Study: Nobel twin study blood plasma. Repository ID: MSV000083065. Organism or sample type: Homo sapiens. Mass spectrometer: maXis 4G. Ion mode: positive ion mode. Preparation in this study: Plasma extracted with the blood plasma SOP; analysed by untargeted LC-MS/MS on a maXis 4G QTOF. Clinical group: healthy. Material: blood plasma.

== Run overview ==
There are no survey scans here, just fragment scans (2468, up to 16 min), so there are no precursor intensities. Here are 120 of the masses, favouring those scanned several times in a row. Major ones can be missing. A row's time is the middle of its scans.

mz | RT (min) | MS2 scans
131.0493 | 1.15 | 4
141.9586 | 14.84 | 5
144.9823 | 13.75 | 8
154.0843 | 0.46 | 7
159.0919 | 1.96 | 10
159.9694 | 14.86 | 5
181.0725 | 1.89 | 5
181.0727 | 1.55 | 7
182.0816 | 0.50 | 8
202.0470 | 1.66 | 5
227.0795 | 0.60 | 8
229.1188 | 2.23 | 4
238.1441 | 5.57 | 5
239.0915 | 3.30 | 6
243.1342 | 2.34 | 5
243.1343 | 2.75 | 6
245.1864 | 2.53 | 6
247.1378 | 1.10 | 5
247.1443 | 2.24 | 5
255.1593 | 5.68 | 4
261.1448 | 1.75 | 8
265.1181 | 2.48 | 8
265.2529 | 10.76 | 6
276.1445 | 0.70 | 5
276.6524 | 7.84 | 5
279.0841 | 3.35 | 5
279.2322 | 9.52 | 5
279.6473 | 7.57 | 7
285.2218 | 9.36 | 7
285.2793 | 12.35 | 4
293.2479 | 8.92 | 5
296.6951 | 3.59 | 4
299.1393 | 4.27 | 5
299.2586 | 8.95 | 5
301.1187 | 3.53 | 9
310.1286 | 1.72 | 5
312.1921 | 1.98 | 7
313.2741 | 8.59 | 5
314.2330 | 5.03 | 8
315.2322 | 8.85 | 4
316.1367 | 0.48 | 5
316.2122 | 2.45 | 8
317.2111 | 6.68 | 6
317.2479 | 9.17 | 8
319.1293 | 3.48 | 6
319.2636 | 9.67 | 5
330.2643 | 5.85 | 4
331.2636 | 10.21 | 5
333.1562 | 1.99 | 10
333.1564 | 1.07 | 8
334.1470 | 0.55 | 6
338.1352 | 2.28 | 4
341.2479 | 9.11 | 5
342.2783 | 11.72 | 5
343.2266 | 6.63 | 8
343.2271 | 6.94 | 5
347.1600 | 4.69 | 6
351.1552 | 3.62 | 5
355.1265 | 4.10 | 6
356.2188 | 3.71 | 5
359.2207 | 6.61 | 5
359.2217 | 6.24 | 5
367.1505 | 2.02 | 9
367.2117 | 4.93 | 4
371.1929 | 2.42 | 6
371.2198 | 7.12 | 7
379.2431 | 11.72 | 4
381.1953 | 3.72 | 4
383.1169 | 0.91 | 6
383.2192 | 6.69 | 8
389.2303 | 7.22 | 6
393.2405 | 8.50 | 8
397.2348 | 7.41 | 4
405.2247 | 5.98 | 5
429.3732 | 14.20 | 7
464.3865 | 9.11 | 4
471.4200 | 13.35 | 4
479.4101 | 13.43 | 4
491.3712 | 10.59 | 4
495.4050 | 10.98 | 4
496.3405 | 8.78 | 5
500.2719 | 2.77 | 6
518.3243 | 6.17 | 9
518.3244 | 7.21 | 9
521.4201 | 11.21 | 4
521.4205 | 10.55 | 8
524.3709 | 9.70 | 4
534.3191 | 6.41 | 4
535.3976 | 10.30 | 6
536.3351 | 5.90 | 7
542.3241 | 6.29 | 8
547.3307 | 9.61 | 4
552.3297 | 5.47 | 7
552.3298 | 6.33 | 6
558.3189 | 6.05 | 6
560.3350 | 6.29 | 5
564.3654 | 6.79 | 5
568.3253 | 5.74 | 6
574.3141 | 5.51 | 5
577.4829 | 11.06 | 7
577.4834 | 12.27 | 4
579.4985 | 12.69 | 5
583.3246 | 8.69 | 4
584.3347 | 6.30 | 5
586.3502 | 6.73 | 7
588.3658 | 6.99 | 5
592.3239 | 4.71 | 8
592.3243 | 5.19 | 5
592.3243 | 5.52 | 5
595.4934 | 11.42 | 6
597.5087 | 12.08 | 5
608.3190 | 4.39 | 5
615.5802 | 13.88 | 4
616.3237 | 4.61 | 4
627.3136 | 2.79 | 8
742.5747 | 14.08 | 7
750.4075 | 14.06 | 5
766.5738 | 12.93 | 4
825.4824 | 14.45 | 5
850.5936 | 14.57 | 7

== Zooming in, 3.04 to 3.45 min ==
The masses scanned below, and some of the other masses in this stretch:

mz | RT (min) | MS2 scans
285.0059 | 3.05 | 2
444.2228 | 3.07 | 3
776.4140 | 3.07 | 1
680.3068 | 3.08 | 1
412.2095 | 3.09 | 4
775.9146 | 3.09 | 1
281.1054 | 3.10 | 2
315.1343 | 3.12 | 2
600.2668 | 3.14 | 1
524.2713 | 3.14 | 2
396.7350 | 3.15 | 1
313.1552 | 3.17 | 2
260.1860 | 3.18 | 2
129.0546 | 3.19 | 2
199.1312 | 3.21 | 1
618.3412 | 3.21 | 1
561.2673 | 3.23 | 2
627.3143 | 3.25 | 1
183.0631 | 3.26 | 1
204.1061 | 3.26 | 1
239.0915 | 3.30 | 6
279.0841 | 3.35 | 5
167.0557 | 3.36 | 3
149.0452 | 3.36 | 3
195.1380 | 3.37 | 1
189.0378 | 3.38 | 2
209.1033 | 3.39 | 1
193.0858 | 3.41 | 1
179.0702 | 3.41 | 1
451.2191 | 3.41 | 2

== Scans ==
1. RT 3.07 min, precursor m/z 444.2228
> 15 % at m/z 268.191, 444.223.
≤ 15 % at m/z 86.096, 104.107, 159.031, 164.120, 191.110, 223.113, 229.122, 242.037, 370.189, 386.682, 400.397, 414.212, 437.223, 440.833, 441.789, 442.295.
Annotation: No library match. Formula: undetermined. Mass differences fit CH2O to 414.212, C6H8O6 to 268.191. Low-mass fragments fit 104.107 C5H14NO+.

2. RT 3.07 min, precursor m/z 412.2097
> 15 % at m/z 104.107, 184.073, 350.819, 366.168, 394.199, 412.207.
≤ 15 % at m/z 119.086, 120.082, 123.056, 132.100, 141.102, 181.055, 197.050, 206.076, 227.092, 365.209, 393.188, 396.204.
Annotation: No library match. Formula: undetermined. Mass differences fit H2O to 394.199, C2H6O to 366.168. Low-mass fragments fit 141.102 C7H13N2O+, 119.086 C9H11+, 104.107 C5H14NO+. Commonly read as 104.107 (choline), though other structures fit.

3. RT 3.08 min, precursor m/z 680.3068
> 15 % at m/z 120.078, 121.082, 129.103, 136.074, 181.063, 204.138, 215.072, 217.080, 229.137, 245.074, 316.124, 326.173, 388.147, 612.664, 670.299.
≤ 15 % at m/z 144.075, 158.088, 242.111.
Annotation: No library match. Formula: undetermined. Low-mass fragments fit 129.103 C6H13N2O+.

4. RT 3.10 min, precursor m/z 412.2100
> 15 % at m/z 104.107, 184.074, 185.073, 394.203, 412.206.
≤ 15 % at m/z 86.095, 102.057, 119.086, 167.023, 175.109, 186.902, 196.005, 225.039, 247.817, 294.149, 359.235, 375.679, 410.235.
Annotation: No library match. Formula: undetermined. Low-mass fragments fit 119.086 C9H11+, 104.107 C5H14NO+. Commonly read as 104.107 (choline), though other structures fit.

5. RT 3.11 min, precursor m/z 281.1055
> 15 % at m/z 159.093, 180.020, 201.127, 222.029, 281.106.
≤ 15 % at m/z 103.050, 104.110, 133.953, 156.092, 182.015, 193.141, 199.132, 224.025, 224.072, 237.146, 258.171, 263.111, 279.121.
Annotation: Best ion formula, uncertain: C14H18ClN2O2+. A better scan would help confirm this.

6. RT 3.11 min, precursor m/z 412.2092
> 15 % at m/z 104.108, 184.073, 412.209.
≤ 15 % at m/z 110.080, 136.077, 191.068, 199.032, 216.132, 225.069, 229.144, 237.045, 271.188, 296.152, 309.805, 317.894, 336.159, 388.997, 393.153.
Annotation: Best ion formula, uncertain: C17H35NO8P+. A better scan would help confirm this.

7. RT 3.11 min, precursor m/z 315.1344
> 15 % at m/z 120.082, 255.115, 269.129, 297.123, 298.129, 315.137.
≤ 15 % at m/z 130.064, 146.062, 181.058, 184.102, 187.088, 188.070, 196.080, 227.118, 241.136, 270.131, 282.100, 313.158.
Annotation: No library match. Formula: undetermined. Mass differences fit H2O to 297.123, CH2O2 to 269.129.

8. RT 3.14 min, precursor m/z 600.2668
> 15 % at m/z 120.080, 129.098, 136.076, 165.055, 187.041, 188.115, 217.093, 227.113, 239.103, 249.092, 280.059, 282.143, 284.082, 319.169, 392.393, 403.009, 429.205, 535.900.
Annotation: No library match. Formula: undetermined. Low-mass fragments fit 136.076 C8H10NO+. Commonly read as 136.076 (tyrosine immonium), though other structures fit.

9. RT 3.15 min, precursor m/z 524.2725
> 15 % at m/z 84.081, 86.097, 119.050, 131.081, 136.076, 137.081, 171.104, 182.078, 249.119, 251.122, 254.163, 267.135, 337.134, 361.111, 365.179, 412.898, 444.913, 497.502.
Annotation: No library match. Formula: undetermined. Low-mass fragments fit 137.081 C5H13O4+, 136.076 C8H10NO+, 86.097 C5H12N+, 84.081 C5H10N+. Commonly read as 136.076 (tyrosine immonium), 86.097 (leucine or isoleucine immonium), 84.081 (lysine or pipecolate immonium), though other structures fit.

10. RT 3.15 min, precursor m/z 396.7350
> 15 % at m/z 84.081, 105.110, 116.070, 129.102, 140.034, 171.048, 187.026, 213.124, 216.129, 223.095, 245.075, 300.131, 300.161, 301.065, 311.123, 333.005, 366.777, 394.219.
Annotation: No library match. Formula: undetermined. Low-mass fragments fit 140.034 C6H6NO3+, 116.070 C5H10NO2+, 84.081 C5H10N+. Commonly read as 84.081 (lysine or pipecolate immonium), though other structures fit.

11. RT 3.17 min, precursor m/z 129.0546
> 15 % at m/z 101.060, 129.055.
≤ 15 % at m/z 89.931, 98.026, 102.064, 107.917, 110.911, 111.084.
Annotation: Ion formula C6H9O3+; adduct and structure open. A better scan would help confirm this. Confidence 0.97.
Annotated peaks:
129.055 = C6H9O3+ (precursor)
101.060 = C5H9O2+ (CO lost)

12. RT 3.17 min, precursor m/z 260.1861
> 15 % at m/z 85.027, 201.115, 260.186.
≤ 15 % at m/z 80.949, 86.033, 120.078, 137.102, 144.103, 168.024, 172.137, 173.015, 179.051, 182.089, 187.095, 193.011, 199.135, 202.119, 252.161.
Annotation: Best ion formula, uncertain: C13H26NO4+.

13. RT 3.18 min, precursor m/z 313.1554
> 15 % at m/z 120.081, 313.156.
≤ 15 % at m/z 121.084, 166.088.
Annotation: [M+H]+ of C18H20N2O3; a weak lead is Phe-Phe, NC(Cc1ccccc1)C(=O)NC(Cc1ccccc1)C(=O)O or something close to it. Confidence 0.52. Class: Carboxylic acids and derivatives. A better scan would help confirm this.
Annotated peaks:
313.156 = C18H21N2O3+ (precursor)
120.081 = C8H10N+

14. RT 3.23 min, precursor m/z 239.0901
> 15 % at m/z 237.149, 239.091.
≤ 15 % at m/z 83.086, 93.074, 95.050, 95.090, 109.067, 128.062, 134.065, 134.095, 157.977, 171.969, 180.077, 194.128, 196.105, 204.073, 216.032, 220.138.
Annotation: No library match. Formula: undetermined. Low-mass fragments fit 95.050 C6H7O+, 83.086 C6H11+.

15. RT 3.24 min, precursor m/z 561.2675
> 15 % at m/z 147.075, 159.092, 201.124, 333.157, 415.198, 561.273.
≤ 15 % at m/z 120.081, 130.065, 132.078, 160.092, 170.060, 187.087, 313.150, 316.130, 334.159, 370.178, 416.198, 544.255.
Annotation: Ion C26H37N6O8+, likely [M+H]+ of C26H36N6O8; structure open. Confidence 0.96. Class: Polypeptides.
Annotated peaks:
561.273 = C26H37N6O8+ (precursor)
416.198 = C25H26N3O3+
415.198 = C21H27N4O5+
333.157 = C16H21N4O4+
316.130 = C16H18N3O4+
313.150 = C13H21N4O5+
201.124 = C9H17N2O3+
187.087 = C11H11N2O+
170.060 = C11H8NO+
159.092 = C10H11N2+
130.065 = C9H8N+
120.081 = C8H10N+
Structure candidates for C26H36N6O8 [M+H]+, most likely first:
CCC(C)C(NC(=O)C(N)CC(=O)O)C(=O)NC(Cc1c[nH]c2ccccc12)C(=O)NC(CCC(N)=O)C(=O)O (in silico): 0.11
CC(C)CC(NC(=O)C(N)CC(=O)O)C(=O)NC(Cc1c[nH]c2ccccc12)C(=O)NC(CCC(N)=O)C(=O)O (in silico): 0.07
none of these: 0.82

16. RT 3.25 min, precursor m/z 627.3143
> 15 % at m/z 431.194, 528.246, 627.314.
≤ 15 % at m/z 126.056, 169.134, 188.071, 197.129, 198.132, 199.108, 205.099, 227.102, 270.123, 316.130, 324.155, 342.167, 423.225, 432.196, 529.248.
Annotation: Ion C31H43N6O8+, likely [M+H]+ of C31H42N6O8; structure open. Confidence 0.94. Class: Polypeptides.
Annotated peaks:
627.314 = C31H43N6O8+ (precursor)
528.246 = C26H34N5O7+ (C5H9NO lost)
342.167 = C15H24N3O6+
324.155 = C15H22N3O5+
316.130 = C16H18N3O4+
227.102 = C8H13N5O3+•
199.108 = C9H15N2O3+
197.129 = C10H17N2O2+
188.071 = C11H10NO2+
169.134 = C9H17N2O+
126.056 = C6H8NO2+
Structure candidates for C31H42N6O8 [M+H]+, most likely first:
CC(C)C(N)C(=O)N1CCCC1C(=O)N1CCCC1C(=O)NC(CCC(=O)O)C(=O)NC(Cc1c[nH]c2ccccc12)C(=O)O (in silico): 0.23
none of these: 0.77

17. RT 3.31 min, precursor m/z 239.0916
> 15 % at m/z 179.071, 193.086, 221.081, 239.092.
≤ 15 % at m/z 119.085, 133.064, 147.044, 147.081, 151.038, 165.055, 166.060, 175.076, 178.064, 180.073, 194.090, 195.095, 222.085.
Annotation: Ion C12H15O5+, likely [M+H]+ of C12H14O5; structure open. Confidence 0.79.
Annotated peaks:
239.092 = C12H15O5+ (precursor)
221.081 = C12H13O4+ (H2O lost)
193.086 = C11H13O3+ (CH2O2 lost)
179.071 = C10H11O3+ (C2H4O2 lost)
175.076 = C11H11O2+ (CH2O2 + H2O lost)
165.055 = C9H9O3+ (C3H6O2 lost)
133.064 = C9H9O+
Structure candidates for C12H14O5 [M+H]+, most likely first:
3-carboxy-4-methyl-5-propylene-2-furanpropanoic acid, CC=Cc1oc(CCC(=O)O)c(C(=O)O)c1C: 0.32
3,4-dimethyl-5-carboxyethyl-2-furanacrylic acid, Cc1c(C=CC(=O)O)oc(CCC(=O)O)c1C: 0.05
none of these: 0.63

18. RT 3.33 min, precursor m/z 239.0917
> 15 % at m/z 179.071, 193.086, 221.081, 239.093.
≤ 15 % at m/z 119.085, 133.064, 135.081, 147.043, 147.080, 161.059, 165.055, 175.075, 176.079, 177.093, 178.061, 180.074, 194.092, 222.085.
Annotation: Ion C12H15O5+, likely [M+H]+ of C12H14O5; structure open. Confidence 0.79.
Annotated peaks:
239.093 = C12H15O5+ (precursor)
221.081 = C12H13O4+ (H2O lost)
193.086 = C11H13O3+ (CH2O2 lost)
179.071 = C10H11O3+ (C2H4O2 lost)
175.075 = C11H11O2+ (CH2O2 + H2O lost)
165.055 = C9H9O3+ (C3H6O2 lost)
147.080 = C10H11O+ (C2H4O4 lost)
Structure candidates for C12H14O5 [M+H]+, most likely first:
3-carboxy-4-methyl-5-propylene-2-furanpropanoic acid, CC=Cc1oc(CCC(=O)O)c(C(=O)O)c1C: 0.32
3,4-dimethyl-5-carboxyethyl-2-furanacrylic acid, Cc1c(C=CC(=O)O)oc(CCC(=O)O)c1C: 0.05
none of these: 0.63

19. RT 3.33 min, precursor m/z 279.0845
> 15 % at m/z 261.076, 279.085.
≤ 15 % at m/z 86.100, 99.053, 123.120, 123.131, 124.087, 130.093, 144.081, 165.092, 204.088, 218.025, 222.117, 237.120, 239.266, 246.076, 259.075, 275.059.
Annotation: Best ion formula, uncertain: C12H16NaO6+. A better scan would help confirm this.

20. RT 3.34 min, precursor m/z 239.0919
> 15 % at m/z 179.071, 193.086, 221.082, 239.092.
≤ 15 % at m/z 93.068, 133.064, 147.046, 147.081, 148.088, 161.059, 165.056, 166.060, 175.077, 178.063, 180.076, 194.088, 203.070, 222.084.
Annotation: Ion C12H15O5+, likely [M+H]+ of C12H14O5; structure open. Confidence 0.79.
Annotated peaks:
239.092 = C12H15O5+ (precursor)
221.082 = C12H13O4+ (H2O lost)
193.086 = C11H13O3+ (CH2O2 lost)
179.071 = C10H11O3+ (C2H4O2 lost)
147.081 = C10H11O+ (C2H4O4 lost)
Structure candidates for C12H14O5 [M+H]+, most likely first:
3-carboxy-4-methyl-5-propylene-2-furanpropanoic acid, CC=Cc1oc(CCC(=O)O)c(C(=O)O)c1C: 0.32
3,4-dimethyl-5-carboxyethyl-2-furanacrylic acid, Cc1c(C=CC(=O)O)oc(CCC(=O)O)c1C: 0.05
none of these: 0.63

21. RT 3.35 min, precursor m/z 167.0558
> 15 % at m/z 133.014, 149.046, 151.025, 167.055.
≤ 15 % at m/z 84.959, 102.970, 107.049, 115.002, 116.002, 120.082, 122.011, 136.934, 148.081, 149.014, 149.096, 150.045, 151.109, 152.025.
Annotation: Best ion formula, uncertain: C5H11O6+. May be an in-source fragment.

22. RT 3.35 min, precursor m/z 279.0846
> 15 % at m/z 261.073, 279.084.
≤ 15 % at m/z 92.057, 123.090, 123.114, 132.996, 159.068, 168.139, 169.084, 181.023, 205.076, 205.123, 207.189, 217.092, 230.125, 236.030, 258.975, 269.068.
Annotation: Best ion formula, uncertain: C12H16NaO6+. A better scan would help confirm this.

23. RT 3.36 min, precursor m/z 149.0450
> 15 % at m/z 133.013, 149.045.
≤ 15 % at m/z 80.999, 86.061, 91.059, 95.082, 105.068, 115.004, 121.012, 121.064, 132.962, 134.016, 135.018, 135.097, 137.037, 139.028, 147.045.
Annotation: Best ion formula, uncertain: C5H9O5+. A better scan would help confirm this. Confidence 0.82.
Annotated peaks:
149.045 = C5H9O5+ (precursor)
133.013 = C4H5O5+ (CH4 lost)

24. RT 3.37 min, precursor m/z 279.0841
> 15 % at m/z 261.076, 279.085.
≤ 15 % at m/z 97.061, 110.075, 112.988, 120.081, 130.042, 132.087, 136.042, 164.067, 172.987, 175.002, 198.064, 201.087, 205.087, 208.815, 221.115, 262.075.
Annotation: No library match. Formula: undetermined. Low-mass fragments fit 120.081 C8H10N+. Commonly read as 120.081 (phenylalanine immonium), though other structures fit.

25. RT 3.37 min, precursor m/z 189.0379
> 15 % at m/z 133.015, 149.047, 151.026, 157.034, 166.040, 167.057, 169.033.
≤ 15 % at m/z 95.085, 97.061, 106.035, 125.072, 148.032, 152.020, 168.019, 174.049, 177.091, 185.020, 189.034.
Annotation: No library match. Formula: undetermined.

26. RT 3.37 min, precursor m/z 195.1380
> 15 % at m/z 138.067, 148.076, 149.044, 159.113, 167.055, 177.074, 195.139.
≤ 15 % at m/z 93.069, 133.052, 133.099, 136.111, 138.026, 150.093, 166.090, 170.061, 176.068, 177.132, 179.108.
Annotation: Best ion formula, uncertain: C12H19O2+.

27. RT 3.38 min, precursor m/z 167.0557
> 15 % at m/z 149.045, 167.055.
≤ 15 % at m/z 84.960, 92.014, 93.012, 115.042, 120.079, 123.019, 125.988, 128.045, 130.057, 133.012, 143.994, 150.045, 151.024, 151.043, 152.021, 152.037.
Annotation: Best ion formula, uncertain: C5H11O6+. May be an in-source fragment. Confidence 0.73.
Annotated peaks:
167.055 = C5H11O6+ (precursor)
151.024 = C4H7O6+ (CH4 lost)
149.045 = C5H9O5+ (H2O lost)

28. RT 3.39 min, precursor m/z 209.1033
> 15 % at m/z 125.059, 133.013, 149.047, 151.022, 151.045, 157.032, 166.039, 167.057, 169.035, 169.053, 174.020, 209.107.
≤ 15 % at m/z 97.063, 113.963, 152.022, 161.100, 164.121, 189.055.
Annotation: Best ion formula, uncertain: C9H13N4O2+. Much of the strong signal is not assigned to this ion.

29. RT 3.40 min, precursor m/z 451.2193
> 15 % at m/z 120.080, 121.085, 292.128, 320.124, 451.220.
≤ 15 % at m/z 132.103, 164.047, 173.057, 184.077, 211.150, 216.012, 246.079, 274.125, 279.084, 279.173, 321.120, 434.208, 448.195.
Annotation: Best ion formula, uncertain: C21H31N4O7+. Confidence 0.58.
Annotated peaks:
451.220 = C21H31N4O7+ (precursor)
321.120 = C14H17N4O5+
320.124 = C15H18N3O5+
279.173 = C18H21N3+•
279.084 = C12H13N3O5+•
120.080 = C8H10N+

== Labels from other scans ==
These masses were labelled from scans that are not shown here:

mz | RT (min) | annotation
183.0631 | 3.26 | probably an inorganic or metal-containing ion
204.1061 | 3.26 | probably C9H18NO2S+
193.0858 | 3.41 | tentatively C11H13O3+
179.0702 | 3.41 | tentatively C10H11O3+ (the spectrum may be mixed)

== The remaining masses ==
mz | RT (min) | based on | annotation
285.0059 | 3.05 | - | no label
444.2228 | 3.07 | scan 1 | no label
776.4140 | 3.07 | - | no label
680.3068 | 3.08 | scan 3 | no label
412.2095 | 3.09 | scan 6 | tentatively C17H35NO8P+
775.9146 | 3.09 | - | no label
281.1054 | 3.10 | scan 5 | tentatively C14H18ClN2O2+
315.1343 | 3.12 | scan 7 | no label
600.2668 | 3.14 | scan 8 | no label
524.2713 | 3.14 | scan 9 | no label
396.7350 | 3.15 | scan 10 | no label
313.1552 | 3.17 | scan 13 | tentatively Phe-Phe or an isomer, C18H20N2O3 [M+H]+
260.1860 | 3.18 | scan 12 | tentatively C13H26NO4+
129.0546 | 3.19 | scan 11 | probably C6H9O3+
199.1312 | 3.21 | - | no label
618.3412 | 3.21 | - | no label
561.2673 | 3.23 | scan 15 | probably C26H36N6O8 [M+H]+
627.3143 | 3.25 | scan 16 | probably C31H42N6O8 [M+H]+
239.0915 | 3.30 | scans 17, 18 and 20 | probably C12H14O5 [M+H]+
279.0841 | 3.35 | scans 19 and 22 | tentatively C12H16NaO6+
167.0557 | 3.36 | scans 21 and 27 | tentatively C5H11O6+
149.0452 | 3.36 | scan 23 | tentatively C5H9O5+
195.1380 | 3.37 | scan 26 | tentatively C12H19O2+
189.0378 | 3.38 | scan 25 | no label
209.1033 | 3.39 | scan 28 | tentatively C9H13N4O2+ (the spectrum may be mixed)
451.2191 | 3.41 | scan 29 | tentatively C21H31N4O7+